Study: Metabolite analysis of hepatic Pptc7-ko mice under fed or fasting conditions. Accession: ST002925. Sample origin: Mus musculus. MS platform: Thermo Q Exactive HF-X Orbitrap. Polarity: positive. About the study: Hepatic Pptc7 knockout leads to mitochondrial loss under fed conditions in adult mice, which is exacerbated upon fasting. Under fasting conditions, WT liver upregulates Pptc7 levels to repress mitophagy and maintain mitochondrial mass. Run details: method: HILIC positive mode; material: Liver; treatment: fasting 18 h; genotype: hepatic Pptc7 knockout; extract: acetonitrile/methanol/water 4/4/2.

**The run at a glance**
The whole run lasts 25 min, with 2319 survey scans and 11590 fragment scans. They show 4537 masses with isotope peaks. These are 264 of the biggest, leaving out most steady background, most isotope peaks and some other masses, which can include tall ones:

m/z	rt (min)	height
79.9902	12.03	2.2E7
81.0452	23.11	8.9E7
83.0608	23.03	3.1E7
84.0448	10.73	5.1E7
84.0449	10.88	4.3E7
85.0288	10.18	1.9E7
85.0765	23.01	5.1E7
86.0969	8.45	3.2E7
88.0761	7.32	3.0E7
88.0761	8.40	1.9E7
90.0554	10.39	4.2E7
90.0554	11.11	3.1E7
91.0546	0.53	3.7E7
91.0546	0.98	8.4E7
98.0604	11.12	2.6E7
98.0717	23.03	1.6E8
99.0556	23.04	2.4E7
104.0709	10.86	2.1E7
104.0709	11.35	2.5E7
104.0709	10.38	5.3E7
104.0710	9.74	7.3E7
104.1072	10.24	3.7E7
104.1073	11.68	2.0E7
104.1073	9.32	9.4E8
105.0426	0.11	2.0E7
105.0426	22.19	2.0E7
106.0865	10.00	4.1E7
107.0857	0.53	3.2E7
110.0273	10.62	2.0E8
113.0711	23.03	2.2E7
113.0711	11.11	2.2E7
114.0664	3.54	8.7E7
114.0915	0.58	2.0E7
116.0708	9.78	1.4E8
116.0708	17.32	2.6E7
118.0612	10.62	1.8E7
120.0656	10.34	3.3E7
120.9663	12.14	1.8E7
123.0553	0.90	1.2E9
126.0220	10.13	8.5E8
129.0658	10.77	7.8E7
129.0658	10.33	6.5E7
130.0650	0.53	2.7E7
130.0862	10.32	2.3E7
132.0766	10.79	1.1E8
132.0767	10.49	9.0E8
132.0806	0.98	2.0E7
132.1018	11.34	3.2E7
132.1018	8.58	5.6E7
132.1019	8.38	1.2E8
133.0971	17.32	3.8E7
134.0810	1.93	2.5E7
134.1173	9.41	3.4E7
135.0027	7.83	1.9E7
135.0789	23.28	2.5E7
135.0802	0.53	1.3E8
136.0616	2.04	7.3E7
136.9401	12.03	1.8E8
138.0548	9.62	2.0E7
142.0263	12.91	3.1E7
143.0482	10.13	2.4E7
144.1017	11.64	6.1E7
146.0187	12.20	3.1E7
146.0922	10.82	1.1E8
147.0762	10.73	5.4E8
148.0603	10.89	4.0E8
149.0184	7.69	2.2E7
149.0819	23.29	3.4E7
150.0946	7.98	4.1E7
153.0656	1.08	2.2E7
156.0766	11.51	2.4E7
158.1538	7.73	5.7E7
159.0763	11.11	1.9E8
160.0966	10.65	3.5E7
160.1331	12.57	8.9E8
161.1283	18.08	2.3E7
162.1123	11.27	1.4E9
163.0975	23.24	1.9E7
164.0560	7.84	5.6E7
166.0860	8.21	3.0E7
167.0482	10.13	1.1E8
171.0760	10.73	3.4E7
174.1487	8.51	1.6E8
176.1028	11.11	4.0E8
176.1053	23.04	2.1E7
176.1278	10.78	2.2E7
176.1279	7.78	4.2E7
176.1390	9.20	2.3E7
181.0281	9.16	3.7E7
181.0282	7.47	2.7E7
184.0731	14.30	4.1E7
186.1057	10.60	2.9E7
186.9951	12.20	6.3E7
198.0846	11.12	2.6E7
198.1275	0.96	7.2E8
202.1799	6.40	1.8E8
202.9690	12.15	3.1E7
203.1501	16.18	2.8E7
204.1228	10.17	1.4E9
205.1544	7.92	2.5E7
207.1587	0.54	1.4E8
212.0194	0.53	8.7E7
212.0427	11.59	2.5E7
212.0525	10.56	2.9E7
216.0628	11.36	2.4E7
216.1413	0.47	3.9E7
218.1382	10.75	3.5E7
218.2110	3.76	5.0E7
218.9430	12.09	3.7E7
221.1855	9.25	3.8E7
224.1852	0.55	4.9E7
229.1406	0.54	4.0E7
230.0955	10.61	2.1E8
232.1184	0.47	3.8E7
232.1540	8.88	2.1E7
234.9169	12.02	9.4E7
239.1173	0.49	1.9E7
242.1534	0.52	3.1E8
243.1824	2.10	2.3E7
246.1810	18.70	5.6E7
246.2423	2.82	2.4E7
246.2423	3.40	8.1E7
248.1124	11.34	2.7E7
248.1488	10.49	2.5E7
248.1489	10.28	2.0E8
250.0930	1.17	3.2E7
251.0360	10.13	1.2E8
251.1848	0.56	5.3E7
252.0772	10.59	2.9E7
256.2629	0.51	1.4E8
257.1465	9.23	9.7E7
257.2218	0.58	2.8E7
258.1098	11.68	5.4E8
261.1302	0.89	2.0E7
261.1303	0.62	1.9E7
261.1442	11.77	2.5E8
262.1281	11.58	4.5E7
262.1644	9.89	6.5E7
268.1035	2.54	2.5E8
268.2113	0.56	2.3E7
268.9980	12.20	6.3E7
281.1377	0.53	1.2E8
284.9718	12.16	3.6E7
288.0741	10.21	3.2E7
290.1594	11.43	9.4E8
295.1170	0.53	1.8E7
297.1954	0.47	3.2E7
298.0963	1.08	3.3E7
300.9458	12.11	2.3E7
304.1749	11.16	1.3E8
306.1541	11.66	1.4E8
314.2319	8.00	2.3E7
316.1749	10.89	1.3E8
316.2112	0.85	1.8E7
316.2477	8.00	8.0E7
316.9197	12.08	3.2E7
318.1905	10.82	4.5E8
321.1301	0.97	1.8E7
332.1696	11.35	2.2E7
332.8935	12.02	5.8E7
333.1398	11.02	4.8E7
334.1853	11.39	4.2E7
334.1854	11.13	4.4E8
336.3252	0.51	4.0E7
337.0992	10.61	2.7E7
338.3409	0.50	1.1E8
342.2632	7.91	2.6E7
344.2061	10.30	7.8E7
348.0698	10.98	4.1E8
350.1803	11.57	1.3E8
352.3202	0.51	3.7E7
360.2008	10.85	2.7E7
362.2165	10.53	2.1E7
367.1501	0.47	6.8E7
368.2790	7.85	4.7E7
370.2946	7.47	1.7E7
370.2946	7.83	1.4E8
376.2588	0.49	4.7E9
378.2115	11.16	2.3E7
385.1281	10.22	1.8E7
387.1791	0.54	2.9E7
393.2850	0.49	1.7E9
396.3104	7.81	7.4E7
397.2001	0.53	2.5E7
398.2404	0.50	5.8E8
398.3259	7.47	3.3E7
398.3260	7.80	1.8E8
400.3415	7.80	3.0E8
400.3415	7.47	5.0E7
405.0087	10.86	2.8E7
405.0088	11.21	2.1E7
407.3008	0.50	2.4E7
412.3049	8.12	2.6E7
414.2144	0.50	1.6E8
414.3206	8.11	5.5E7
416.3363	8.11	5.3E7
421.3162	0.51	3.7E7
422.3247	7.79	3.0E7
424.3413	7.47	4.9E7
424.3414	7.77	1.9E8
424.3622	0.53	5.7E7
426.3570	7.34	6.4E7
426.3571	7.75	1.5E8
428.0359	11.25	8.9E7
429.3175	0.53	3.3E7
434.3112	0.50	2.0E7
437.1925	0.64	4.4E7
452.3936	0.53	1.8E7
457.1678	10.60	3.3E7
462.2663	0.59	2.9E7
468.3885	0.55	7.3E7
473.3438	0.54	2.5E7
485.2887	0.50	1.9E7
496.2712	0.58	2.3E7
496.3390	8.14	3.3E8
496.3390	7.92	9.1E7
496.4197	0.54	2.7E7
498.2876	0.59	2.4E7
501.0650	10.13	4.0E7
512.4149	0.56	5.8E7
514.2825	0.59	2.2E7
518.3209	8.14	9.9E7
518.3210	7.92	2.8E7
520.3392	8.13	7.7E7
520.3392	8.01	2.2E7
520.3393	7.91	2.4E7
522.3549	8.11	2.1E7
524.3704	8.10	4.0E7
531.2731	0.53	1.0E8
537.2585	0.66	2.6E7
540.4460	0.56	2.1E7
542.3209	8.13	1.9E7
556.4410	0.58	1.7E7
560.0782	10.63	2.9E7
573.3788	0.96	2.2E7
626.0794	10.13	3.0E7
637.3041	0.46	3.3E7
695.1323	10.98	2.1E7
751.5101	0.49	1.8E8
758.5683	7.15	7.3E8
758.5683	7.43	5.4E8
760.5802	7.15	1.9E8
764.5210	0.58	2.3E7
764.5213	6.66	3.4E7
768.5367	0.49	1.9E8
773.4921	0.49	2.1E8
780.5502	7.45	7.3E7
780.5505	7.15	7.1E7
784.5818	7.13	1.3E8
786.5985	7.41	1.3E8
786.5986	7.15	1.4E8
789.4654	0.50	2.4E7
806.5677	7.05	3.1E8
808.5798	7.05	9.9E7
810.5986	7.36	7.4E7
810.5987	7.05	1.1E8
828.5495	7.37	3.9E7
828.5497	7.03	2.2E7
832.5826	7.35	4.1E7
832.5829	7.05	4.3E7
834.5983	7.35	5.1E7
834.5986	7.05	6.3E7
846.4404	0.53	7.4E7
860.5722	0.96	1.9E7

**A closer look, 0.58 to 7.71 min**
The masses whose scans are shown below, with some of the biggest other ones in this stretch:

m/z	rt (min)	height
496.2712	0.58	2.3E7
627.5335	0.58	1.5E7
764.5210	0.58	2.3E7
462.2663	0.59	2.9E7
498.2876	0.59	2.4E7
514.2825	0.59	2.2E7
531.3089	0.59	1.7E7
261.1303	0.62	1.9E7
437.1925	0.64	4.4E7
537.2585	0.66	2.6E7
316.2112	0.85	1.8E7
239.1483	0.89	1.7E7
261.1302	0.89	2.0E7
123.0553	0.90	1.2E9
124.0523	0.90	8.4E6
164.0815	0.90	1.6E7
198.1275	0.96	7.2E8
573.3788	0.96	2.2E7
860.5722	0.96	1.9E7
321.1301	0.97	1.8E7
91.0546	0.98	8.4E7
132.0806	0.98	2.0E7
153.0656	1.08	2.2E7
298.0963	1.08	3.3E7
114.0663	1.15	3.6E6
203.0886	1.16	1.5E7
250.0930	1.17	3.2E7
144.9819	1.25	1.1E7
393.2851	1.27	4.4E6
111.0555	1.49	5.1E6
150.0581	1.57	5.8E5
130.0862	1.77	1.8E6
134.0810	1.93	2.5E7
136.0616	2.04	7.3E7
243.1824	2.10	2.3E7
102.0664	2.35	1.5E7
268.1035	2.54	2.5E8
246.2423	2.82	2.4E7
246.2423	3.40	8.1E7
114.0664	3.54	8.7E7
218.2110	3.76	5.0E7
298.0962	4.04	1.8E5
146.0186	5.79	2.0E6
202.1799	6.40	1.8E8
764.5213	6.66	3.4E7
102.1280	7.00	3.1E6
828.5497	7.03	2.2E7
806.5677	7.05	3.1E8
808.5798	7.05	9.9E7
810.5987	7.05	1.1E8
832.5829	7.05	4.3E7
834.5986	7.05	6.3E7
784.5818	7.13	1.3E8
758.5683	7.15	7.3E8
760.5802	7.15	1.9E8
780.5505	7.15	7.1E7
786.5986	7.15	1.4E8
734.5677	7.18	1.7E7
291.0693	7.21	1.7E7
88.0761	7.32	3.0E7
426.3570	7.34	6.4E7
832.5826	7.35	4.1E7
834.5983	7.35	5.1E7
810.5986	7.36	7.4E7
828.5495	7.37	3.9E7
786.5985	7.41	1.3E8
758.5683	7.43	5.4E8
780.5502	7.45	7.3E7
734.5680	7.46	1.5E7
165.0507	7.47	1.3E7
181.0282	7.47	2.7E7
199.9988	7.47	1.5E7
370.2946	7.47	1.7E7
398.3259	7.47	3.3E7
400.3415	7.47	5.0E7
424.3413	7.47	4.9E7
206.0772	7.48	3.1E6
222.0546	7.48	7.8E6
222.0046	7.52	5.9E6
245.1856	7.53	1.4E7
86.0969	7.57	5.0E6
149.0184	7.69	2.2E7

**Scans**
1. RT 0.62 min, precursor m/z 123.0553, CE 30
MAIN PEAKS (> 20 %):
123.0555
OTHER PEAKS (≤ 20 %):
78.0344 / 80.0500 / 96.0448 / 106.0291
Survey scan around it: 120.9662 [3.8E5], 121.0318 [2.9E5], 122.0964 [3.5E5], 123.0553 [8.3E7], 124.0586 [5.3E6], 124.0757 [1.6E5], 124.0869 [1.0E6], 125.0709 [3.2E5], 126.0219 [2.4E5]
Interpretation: [M+H]+ of C6H6N2O; probably Nicotinamide, NC(=O)c1cccnc1 or a near isomer. Likely class: Pyridines and derivatives.
Assigned peaks: 123.0555: C6H7N2O+ (precursor); 106.0291: C6H4NO+; 96.0448: C5H6NO+; 80.0500: C5H6N+; 78.0344: C5H4N+
Ranked candidates for C6H6N2O [M+H]+: Nicotinamide, NC(=O)c1cccnc1, p=0.22; other, p=0.78

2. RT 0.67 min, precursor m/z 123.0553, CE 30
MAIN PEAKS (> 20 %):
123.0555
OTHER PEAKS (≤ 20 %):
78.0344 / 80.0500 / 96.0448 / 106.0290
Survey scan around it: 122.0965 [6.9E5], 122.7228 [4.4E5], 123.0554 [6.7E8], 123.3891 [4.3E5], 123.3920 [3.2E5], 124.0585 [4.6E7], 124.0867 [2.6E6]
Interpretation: [M+H]+ of C6H6N2O; probably Nicotinamide, NC(=O)c1cccnc1 or a near isomer. Likely class: Pyridines and derivatives.
Assigned peaks: 123.0555: C6H7N2O+ (precursor); 106.0290: C6H4NO+; 96.0448: C5H6NO+; 80.0500: C5H6N+; 78.0344: C5H4N+
Ranked candidates for C6H6N2O [M+H]+: Nicotinamide, NC(=O)c1cccnc1, p=0.22; other, p=0.78

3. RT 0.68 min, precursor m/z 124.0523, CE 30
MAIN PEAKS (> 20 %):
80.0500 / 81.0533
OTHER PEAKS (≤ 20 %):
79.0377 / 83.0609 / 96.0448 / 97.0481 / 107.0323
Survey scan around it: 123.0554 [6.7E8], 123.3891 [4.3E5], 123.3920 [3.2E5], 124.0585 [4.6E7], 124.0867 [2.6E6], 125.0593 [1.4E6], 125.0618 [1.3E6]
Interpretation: By mass alone: 96.0448 C5H6NO+, 80.0500 C5H6N+. The spectrum may be mixed.

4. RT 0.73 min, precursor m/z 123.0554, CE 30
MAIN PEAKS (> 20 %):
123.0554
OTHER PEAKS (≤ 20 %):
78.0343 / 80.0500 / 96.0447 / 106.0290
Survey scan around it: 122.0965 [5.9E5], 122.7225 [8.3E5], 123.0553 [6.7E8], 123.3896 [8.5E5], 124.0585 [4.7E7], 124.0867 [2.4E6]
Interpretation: [M+H]+ of C6H6N2O; probably Nicotinamide, NC(=O)c1cccnc1 or a near isomer. Likely class: Pyridines and derivatives.
Assigned peaks: 123.0554: C6H7N2O+ (precursor); 106.0290: C6H4NO+; 96.0447: C5H6NO+; 80.0500: C5H6N+; 78.0343: C5H4N+
Ranked candidates for C6H6N2O [M+H]+: Nicotinamide, NC(=O)c1cccnc1, p=0.22; other, p=0.78

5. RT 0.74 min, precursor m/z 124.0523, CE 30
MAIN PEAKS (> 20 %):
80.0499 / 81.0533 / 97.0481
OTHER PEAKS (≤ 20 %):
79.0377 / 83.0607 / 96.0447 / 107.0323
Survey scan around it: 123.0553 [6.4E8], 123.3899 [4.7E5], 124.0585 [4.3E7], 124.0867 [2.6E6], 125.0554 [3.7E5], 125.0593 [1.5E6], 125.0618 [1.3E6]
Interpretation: By mass alone: 96.0447 C5H6NO+, 80.0499 C5H6N+. The spectrum may be mixed.

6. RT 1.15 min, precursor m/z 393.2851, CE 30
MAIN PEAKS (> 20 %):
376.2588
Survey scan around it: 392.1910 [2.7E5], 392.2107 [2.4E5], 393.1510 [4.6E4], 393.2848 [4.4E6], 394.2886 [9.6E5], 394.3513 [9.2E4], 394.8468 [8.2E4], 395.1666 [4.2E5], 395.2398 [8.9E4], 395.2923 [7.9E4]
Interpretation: [M+NH4]+ of C21H33N3O3; best candidate, uncertain: CC(C)(C)C(=O)Nc1cc(NC(=O)C(C)(C)C)cc(NC(=O)C(C)(C)C)c1. Likely class: Benzene and substituted derivatives. A better scan would help confirm this.
Assigned peaks: 376.2588: C21H34N3O3+
Ranked candidates for C21H33N3O3 [M+NH4]+: CC(C)(C)C(=O)Nc1cc(NC(=O)C(C)(C)C)cc(NC(=O)C(C)(C)C)c1, p=0.55; other, p=0.45

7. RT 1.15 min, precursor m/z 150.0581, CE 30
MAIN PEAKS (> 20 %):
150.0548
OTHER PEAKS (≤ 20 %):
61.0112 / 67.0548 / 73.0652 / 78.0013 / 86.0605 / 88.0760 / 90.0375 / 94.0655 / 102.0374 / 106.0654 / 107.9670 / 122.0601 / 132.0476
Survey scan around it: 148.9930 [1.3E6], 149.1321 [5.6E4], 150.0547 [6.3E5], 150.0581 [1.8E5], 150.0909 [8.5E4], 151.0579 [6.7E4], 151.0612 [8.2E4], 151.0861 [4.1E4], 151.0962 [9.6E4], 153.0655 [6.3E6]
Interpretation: By mass alone: 86.0605 C4H8NO+. The spectrum may be mixed.

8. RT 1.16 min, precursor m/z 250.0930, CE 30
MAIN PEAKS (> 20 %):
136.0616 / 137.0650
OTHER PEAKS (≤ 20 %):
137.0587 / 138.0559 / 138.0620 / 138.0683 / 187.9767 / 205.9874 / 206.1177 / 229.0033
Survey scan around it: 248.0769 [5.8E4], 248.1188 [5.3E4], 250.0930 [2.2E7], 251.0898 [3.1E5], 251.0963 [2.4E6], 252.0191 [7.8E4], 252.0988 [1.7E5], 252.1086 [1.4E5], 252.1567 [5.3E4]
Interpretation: Ion formula C10H12N5O3+; adduct and structure open.
Assigned peaks: 136.0616: C5H6N5+

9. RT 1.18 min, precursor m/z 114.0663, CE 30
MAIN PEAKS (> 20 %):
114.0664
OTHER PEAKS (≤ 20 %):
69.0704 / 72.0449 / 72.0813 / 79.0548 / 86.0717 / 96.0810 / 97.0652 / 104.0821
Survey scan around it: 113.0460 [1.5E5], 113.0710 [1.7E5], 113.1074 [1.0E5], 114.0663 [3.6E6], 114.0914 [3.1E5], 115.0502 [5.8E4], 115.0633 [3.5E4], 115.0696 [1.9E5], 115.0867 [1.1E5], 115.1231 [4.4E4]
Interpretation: [M+H]+ of C4H7N3O; a weak lead is Creatinine, CN1CC(=O)NC1=N or something close to it.
Assigned peaks: 114.0664: C4H8N3O+ (precursor); 86.0717: C3H8N3+; 72.0449: C3H6NO+
Ranked candidates: Creatinine, CN1CC(=O)NC1=N as [M+H]+, p=0.27; Creatine, CN(CC(=O)O)C(=N)N as [M+H-H2O]+, p=0.07; other, p=0.66

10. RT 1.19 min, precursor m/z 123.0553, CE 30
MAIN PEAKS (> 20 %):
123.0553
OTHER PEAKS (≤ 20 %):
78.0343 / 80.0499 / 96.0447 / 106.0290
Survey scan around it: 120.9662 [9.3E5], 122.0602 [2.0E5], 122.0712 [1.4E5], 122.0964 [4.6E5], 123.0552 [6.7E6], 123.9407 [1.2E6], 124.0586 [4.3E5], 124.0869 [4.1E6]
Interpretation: [M+H]+ of C6H6N2O; probably Nicotinamide, NC(=O)c1cccnc1 or a near isomer.
Assigned peaks: 123.0553: C6H7N2O+ (precursor); 106.0290: C6H4NO+; 96.0447: C5H6NO+; 80.0499: C5H6N+; 78.0343: C5H4N+
Ranked candidates for C6H6N2O [M+H]+: Nicotinamide, NC(=O)c1cccnc1, p=0.45; other, p=0.55

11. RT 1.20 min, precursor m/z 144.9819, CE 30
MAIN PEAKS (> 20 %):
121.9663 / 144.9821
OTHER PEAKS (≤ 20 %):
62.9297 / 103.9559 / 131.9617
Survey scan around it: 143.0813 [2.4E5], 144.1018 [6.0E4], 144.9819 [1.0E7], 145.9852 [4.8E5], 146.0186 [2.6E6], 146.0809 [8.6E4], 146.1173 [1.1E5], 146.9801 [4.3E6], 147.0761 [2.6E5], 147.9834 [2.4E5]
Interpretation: Reads as inorganic or metal-containing ion.

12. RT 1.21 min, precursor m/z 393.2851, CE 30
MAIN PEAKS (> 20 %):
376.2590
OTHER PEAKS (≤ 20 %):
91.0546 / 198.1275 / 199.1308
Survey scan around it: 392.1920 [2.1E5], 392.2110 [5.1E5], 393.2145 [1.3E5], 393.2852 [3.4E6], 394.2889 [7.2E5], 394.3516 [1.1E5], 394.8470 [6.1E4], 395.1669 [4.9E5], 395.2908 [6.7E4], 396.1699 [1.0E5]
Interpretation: [M+NH4]+ of C21H33N3O3; best candidate, uncertain: CC(C)(C)C(=O)Nc1cc(NC(=O)C(C)(C)C)cc(NC(=O)C(C)(C)C)c1. Likely class: Benzene and substituted derivatives. A better scan would help confirm this.
Assigned peaks: 376.2590: C21H34N3O3+
Ranked candidates for C21H33N3O3 [M+NH4]+: CC(C)(C)C(=O)Nc1cc(NC(=O)C(C)(C)C)cc(NC(=O)C(C)(C)C)c1, p=0.55; other, p=0.45

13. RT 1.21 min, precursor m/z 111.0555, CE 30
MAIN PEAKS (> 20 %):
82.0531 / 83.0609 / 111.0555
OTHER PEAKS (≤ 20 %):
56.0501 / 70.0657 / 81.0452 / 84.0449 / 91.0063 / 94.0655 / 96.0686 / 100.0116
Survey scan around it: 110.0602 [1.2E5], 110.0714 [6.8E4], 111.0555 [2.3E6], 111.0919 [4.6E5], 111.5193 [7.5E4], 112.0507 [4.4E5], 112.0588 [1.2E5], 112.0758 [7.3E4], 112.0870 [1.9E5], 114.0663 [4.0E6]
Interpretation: [M+H]+ of C5H6N2O; best candidate, uncertain: Imidazole-4-acetaldehyde, O=CCc1c[nH]cn1.
Assigned peaks: 111.0555: C5H7N2O+ (precursor); 83.0609: C4H7N2+
Ranked candidates for C5H6N2O [M+H]+: Imidazole-4-acetaldehyde, O=CCc1c[nH]cn1, p=0.58; other, p=0.42

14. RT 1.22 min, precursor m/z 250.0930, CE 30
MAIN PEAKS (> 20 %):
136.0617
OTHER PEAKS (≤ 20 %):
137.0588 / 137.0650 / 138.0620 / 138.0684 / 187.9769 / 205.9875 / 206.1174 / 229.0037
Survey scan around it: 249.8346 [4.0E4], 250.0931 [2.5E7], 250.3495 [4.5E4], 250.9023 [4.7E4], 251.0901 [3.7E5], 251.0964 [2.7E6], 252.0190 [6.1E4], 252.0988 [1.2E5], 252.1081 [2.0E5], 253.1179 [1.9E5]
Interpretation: Ion formula C10H12N5O3+; adduct and structure open.
Assigned peaks: 136.0617: C5H6N5+

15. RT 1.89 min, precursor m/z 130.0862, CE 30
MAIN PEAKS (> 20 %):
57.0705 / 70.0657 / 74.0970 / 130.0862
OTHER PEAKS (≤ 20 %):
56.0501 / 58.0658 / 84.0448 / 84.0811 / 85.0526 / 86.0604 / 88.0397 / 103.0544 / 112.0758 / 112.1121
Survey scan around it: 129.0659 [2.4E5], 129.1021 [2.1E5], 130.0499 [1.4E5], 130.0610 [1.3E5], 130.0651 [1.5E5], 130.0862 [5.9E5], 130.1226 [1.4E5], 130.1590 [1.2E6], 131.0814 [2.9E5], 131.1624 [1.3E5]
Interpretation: Likely formula C6H11NO2 ([M+H]+, ion C6H12NO2+). The spectrum may be mixed.
Assigned peaks: 130.0862: C6H12NO2+ (precursor); 112.0758: C6H10NO+; 88.0397: C3H6NO2+; 86.0604: C4H8NO+; 84.0811: C5H10N+; 84.0448: C4H6NO+; 74.0970: C4H12N+; 70.0657: C4H8N+; 58.0658: C3H8N+; 57.0705: C4H9+; 56.0501: C3H6N+

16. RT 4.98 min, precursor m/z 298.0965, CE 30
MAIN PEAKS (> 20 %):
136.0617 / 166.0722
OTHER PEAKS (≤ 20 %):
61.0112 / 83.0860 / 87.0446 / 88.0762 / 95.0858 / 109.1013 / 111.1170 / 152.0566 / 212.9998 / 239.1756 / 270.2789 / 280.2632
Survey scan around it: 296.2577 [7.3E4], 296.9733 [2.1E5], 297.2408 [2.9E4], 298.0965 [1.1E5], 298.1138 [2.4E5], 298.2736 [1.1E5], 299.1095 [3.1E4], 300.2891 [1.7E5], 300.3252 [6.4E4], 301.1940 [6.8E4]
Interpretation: [M+H]+ of C11H15N5O3S; best candidate, uncertain: 5'-methylthioadenosine, CSCC1OC(n2cnc3c(N)ncnc32)C(O)C1O. The spectrum may be mixed.
Assigned peaks: 166.0722: C6H8N5O+; 152.0566: C5H6N5O+; 136.0617: C5H6N5+
Ranked candidates for C11H15N5O3S [M+H]+: 5'-methylthioadenosine, CSCC1OC(n2cnc3c(N)ncnc32)C(O)C1O, p=0.68; other, p=0.32

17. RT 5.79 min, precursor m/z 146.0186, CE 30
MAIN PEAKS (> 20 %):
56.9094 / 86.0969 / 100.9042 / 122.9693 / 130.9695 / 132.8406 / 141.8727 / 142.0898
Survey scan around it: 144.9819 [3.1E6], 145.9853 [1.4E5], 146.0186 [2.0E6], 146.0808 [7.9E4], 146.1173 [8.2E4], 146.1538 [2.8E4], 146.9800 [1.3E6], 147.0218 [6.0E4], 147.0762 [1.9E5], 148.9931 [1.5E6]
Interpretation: Reads as inorganic or metal-containing ion.

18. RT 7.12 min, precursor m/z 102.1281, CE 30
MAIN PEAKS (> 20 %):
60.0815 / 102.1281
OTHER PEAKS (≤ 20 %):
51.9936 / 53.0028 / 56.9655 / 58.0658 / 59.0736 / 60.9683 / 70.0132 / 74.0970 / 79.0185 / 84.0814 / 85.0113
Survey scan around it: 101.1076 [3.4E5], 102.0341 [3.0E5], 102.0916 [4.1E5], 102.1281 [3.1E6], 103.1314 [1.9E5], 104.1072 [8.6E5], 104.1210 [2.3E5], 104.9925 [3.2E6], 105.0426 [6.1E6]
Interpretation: Mass differences fit C2H4 to 74.0970, C3H6 to 60.0815.

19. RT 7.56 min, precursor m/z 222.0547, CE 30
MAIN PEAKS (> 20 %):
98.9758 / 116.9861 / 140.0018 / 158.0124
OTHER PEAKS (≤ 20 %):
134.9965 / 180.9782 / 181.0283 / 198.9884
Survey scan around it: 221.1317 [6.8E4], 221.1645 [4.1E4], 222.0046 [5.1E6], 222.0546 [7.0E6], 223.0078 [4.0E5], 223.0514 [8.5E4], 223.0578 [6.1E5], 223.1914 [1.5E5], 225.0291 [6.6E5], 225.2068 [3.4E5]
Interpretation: Probably not a sample metabolite as such: calcium adduct ion, CaC8H12N3O2+.

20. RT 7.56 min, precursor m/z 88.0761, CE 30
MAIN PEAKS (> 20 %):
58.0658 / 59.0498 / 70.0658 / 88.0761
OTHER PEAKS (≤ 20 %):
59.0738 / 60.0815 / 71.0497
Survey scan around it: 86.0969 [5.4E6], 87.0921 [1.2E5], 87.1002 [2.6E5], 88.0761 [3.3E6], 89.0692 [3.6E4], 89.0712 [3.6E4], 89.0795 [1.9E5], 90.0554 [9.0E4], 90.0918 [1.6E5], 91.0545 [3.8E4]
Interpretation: Likely formula C4H9NO ([M+H]+, ion C4H10NO+).
Assigned peaks: 88.0761: C4H10NO+ (precursor); 71.0497: C4H7O+; 70.0658: C4H8N+; 60.0815: C3H10N+; 59.0498: C3H7O+; 58.0658: C3H8N+
Ranked candidates for C4H9NO [M+H]+: Morpholine, C1COCCN1, p=0.18; Isobutyramide, CC(C)C(N)=O, p=0.13; 3,3-dimethylaziridin-2-ol, CC1(C)NC1O, p=0.07; 3-aminobut-3-en-2-ol, C=C(N)C(C)O, p=0.07; 2,3,3-trimethyloxaziridine, CN1OC1(C)C, p=0.05; other, p=0.50

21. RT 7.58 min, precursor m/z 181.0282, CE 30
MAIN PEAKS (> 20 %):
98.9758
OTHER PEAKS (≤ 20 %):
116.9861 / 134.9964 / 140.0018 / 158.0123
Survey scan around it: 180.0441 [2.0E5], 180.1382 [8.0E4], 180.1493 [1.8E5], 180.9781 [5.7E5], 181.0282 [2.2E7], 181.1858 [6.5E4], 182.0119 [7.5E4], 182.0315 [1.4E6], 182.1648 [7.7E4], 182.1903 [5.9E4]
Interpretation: Probably not a sample metabolite as such: calcium adduct ion, CaC6H9N2O2+.

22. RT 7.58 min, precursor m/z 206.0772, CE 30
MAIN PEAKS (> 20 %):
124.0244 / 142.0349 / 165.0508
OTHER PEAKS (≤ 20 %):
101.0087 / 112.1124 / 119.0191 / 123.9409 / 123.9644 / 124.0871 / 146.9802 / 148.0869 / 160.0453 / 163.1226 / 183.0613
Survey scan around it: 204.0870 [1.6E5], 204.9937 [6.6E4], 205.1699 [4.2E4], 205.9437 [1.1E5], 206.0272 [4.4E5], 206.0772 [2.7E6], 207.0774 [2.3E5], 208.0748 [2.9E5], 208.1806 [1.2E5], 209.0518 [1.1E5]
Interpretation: Probably not a sample metabolite as such: magnesium adduct ion, MgC8H12N3O2+.

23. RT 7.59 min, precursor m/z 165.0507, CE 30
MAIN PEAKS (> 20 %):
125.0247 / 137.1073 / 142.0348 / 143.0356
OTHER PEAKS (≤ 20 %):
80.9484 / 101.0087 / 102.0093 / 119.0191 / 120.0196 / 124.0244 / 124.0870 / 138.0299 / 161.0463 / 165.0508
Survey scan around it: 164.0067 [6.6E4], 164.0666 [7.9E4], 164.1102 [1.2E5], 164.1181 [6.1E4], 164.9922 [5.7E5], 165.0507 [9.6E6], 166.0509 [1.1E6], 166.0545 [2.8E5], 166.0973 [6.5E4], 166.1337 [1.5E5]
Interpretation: Probably not a sample metabolite as such: magnesium adduct ion, MgC6H9N2O2+. A better scan would help confirm this.

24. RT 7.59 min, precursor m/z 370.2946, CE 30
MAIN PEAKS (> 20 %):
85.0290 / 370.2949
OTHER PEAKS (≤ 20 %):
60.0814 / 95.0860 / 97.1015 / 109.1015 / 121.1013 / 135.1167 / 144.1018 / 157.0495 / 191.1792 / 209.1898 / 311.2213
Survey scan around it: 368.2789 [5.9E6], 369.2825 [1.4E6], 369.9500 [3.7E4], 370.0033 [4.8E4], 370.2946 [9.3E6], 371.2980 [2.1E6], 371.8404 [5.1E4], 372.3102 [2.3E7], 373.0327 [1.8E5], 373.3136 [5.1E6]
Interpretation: Likely formula C21H40NO4 ([M]+, ion C21H40NO4+).
Assigned peaks: 370.2949: C21H40NO4+ (precursor); 311.2213: C18H31O4+; 191.1792: C14H23+; 85.0290: C4H5O2+; 60.0814: C3H10N+

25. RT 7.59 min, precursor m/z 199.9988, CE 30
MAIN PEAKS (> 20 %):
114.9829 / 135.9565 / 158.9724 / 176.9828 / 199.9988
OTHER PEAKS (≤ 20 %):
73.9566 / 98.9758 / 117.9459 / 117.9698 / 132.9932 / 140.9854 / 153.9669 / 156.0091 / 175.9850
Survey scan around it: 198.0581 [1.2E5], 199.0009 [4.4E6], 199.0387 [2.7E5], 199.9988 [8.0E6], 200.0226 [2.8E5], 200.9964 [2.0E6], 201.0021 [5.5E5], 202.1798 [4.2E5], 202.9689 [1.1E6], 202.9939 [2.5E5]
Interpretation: Reads as inorganic or metal-containing ion.

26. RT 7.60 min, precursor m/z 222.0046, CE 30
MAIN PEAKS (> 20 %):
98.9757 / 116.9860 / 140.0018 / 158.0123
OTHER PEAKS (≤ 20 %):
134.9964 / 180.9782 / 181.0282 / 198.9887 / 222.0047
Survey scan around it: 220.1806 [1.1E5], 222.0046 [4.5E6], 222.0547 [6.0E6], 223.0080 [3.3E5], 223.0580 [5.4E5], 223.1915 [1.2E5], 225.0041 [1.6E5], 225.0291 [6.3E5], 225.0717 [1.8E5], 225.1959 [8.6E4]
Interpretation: Probably not a sample metabolite as such: calcium adduct ion, CaC5H10O7+. The spectrum may be mixed.

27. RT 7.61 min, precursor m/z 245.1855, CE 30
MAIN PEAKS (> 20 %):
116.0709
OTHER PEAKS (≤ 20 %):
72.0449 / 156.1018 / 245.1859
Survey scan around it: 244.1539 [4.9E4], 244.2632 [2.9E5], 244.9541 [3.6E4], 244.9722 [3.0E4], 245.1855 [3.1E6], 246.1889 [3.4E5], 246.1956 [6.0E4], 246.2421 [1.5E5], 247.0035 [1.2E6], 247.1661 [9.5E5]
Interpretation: Best ion formula, uncertain: C12H25N2O3+.
Assigned peaks: 245.1859: C12H25N2O3+ (precursor); 156.1018: C8H14NO2+; 116.0709: C5H10NO2+

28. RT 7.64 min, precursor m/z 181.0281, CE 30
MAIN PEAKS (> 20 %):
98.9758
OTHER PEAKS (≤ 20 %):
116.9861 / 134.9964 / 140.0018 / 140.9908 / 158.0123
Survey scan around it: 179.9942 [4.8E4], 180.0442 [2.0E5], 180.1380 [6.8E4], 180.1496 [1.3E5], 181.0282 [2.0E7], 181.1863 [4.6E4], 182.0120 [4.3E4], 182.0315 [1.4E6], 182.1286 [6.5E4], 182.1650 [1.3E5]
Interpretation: Probably not a sample metabolite as such: calcium adduct ion, CaC6H9N2O2+.

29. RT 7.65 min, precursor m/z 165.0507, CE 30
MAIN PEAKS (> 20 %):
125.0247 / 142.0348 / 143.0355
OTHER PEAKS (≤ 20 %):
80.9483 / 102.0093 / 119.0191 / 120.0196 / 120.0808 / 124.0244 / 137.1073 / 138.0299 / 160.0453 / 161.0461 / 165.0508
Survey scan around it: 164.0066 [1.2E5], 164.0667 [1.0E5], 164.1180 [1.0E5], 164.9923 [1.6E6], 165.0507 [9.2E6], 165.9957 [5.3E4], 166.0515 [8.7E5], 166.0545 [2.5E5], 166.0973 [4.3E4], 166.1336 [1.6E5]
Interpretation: Probably not a sample metabolite as such: magnesium adduct ion, MgC6H9N2O2+. A better scan would help confirm this.

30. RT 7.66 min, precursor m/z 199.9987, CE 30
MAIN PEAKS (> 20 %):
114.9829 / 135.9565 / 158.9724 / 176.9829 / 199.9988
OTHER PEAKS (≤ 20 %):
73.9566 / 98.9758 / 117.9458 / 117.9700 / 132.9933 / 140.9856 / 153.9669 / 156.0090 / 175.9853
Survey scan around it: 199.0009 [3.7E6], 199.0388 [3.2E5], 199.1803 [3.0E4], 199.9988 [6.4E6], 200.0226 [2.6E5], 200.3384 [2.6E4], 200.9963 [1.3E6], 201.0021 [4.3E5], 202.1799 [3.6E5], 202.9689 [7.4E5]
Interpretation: Reads as inorganic or metal-containing ion.

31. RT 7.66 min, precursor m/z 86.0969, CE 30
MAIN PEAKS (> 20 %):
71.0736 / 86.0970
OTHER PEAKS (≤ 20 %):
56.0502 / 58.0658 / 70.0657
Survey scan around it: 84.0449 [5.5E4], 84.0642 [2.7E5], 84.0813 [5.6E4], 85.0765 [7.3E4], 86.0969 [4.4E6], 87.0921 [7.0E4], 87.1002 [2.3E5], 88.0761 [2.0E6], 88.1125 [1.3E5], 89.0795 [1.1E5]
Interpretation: Best ion formula, uncertain: C5H12N+.
Assigned peaks: 86.0970: C5H12N+ (precursor); 56.0502: C3H6N+
Ranked candidates: n,n,n-trimethylethenaminium, C=C[N+](C)(C)C as [M]+, p=0.17; diethyl(methanidylidene)azanium, [CH-]=[N+](CC)CC as [M+H]+, p=0.07; N-ethenyl-N-methylethanamine, C=CN(C)CC as [M+H]+, p=0.03; other, p=0.73

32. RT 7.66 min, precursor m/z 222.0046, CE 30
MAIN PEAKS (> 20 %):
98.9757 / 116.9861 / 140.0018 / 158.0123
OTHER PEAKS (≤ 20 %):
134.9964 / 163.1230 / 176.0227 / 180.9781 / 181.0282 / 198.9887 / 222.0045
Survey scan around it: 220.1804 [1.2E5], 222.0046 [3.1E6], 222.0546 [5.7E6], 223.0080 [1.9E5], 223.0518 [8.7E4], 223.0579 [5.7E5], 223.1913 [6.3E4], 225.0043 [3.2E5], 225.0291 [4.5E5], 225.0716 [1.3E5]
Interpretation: Probably not a sample metabolite as such: calcium adduct ion, CaC6H9NO4Na+. The spectrum may be mixed.

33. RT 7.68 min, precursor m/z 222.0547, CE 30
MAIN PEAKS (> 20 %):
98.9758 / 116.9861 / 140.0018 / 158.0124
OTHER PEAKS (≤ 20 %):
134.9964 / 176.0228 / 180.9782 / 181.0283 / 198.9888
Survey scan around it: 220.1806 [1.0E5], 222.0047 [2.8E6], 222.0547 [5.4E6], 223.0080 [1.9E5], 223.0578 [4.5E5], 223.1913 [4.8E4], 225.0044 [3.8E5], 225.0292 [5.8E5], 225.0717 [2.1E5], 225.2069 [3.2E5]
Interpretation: Probably not a sample metabolite as such: calcium adduct ion, CaC8H12N3O2+.

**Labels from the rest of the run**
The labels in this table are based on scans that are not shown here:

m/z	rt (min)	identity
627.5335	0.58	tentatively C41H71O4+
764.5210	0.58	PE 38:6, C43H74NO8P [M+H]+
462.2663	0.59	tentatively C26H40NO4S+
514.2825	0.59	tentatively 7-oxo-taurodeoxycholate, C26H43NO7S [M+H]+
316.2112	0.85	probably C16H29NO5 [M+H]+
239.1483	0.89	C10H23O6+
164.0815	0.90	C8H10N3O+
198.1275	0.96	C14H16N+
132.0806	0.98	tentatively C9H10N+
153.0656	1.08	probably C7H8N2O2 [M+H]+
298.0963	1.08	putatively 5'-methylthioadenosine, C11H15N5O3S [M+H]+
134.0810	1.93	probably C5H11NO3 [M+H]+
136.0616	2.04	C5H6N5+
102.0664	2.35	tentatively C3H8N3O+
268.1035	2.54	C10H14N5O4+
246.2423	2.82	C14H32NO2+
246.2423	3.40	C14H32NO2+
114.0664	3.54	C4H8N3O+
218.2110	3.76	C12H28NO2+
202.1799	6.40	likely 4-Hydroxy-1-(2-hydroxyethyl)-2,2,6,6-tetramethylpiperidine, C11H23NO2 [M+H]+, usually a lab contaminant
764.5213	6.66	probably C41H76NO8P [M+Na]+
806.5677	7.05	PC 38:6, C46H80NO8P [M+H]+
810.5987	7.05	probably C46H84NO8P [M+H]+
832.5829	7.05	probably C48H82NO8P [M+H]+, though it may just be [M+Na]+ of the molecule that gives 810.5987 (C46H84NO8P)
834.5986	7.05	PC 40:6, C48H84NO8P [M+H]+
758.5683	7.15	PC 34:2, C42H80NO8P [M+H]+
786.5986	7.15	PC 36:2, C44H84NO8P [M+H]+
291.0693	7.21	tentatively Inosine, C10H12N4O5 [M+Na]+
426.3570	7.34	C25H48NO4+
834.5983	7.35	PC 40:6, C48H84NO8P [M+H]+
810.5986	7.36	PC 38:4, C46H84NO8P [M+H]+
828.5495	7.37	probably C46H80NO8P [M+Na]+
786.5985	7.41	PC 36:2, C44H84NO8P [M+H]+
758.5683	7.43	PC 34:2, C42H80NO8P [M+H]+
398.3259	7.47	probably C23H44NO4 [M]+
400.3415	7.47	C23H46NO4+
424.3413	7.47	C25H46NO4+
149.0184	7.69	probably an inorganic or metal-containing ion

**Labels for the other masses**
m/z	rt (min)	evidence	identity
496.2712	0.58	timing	probably [M+H-H2O]+ of the molecule that gives 514.2825 (tentatively 7-oxo-taurodeoxycholate)
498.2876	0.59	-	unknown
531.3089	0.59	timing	probably [M+NH4]+ of the molecule that gives 514.2825 (tentatively 7-oxo-taurodeoxycholate)
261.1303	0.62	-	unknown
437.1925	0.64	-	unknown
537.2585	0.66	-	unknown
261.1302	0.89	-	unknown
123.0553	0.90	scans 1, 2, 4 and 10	likely Nicotinamide or an isomer, C6H6N2O [M+H]+
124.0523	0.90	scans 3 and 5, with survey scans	probably an isotope peak of 123.0553
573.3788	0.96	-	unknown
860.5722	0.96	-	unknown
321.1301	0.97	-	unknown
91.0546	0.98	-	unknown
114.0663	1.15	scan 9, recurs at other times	tentatively Creatinine or an isomer, C4H7N3O [M+H]+ (perhaps background, or a peak's tail)
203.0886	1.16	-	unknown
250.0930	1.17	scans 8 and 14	C10H12N5O3+
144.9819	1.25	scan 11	probably an inorganic or metal-containing ion
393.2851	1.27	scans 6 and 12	tentatively CC(C)(C)C(=O)Nc1cc(NC(=O)C(C)(C)C)cc(NC(=O)C(C)(C)C)c1, C21H33N3O3 [M+NH4]+, usually a lab contaminant
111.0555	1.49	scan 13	tentatively Imidazole-4-acetaldehyde, C5H6N2O [M+H]+
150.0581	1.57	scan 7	unknown
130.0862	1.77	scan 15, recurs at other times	probably C6H11NO2 [M+H]+ (the spectrum may be mixed) (perhaps background, or a peak's tail)
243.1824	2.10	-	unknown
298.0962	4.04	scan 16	tentatively 5'-methylthioadenosine, C11H15N5O3S [M+H]+ (the spectrum may be mixed)
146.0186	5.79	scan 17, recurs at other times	probably an inorganic or metal-containing ion (perhaps background, or a peak's tail)
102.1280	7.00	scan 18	unknown
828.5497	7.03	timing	probably [M+Na]+ of the molecule that gives 806.5677 (PC 38:6)
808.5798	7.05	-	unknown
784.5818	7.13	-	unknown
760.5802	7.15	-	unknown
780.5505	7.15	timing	probably [M+Na]+ of the molecule that gives 758.5683 (PC 34:2)
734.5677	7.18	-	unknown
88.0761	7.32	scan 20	probably C4H9NO [M+H]+
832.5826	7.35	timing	probably [M+Na]+ of the molecule that gives 810.5986 (PC 38:4)
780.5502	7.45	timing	probably [M+Na]+ of the molecule that gives 758.5683 (PC 34:2)
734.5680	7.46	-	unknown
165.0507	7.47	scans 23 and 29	probably a magnesium adduct ion
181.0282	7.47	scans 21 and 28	probably a calcium adduct ion
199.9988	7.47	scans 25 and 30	probably an inorganic or metal-containing ion
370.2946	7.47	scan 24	probably C21H40NO4 [M]+
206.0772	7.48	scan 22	probably a magnesium adduct ion
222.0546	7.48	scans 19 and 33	probably a calcium adduct ion
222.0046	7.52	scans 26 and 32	probably a calcium adduct ion
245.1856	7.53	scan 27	tentatively C12H25N2O3+
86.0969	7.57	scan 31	tentatively C5H12N+

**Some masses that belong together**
- At 0.59 min, 3 masses probably come from one molecule, tentatively 7-oxo-taurodeoxycholate (C26H43NO7S): 514.2825 [M+H]+, 531.3089 [M+NH4]+ and 496.2712 [M+H-H2O]+.
- At 7.05 min, 2 masses probably come from one molecule, PC 38:6 (C46H80NO8P): 806.5677 [M+H]+ and 828.5497 [M+Na]+.
- At 7.15 min, 2 masses probably come from one molecule, PC 34:2 (C42H80NO8P): 758.5683 [M+H]+ and 780.5505 [M+Na]+.
- At 7.36 min, 2 masses probably come from one molecule, PC 38:4 (C46H84NO8P): 810.5986 [M+H]+ and 832.5826 [M+Na]+.
- At 7.43 min, 2 masses probably come from one molecule, PC 34:2 (C42H80NO8P): 758.5683 [M+H]+ and 780.5502 [M+Na]+.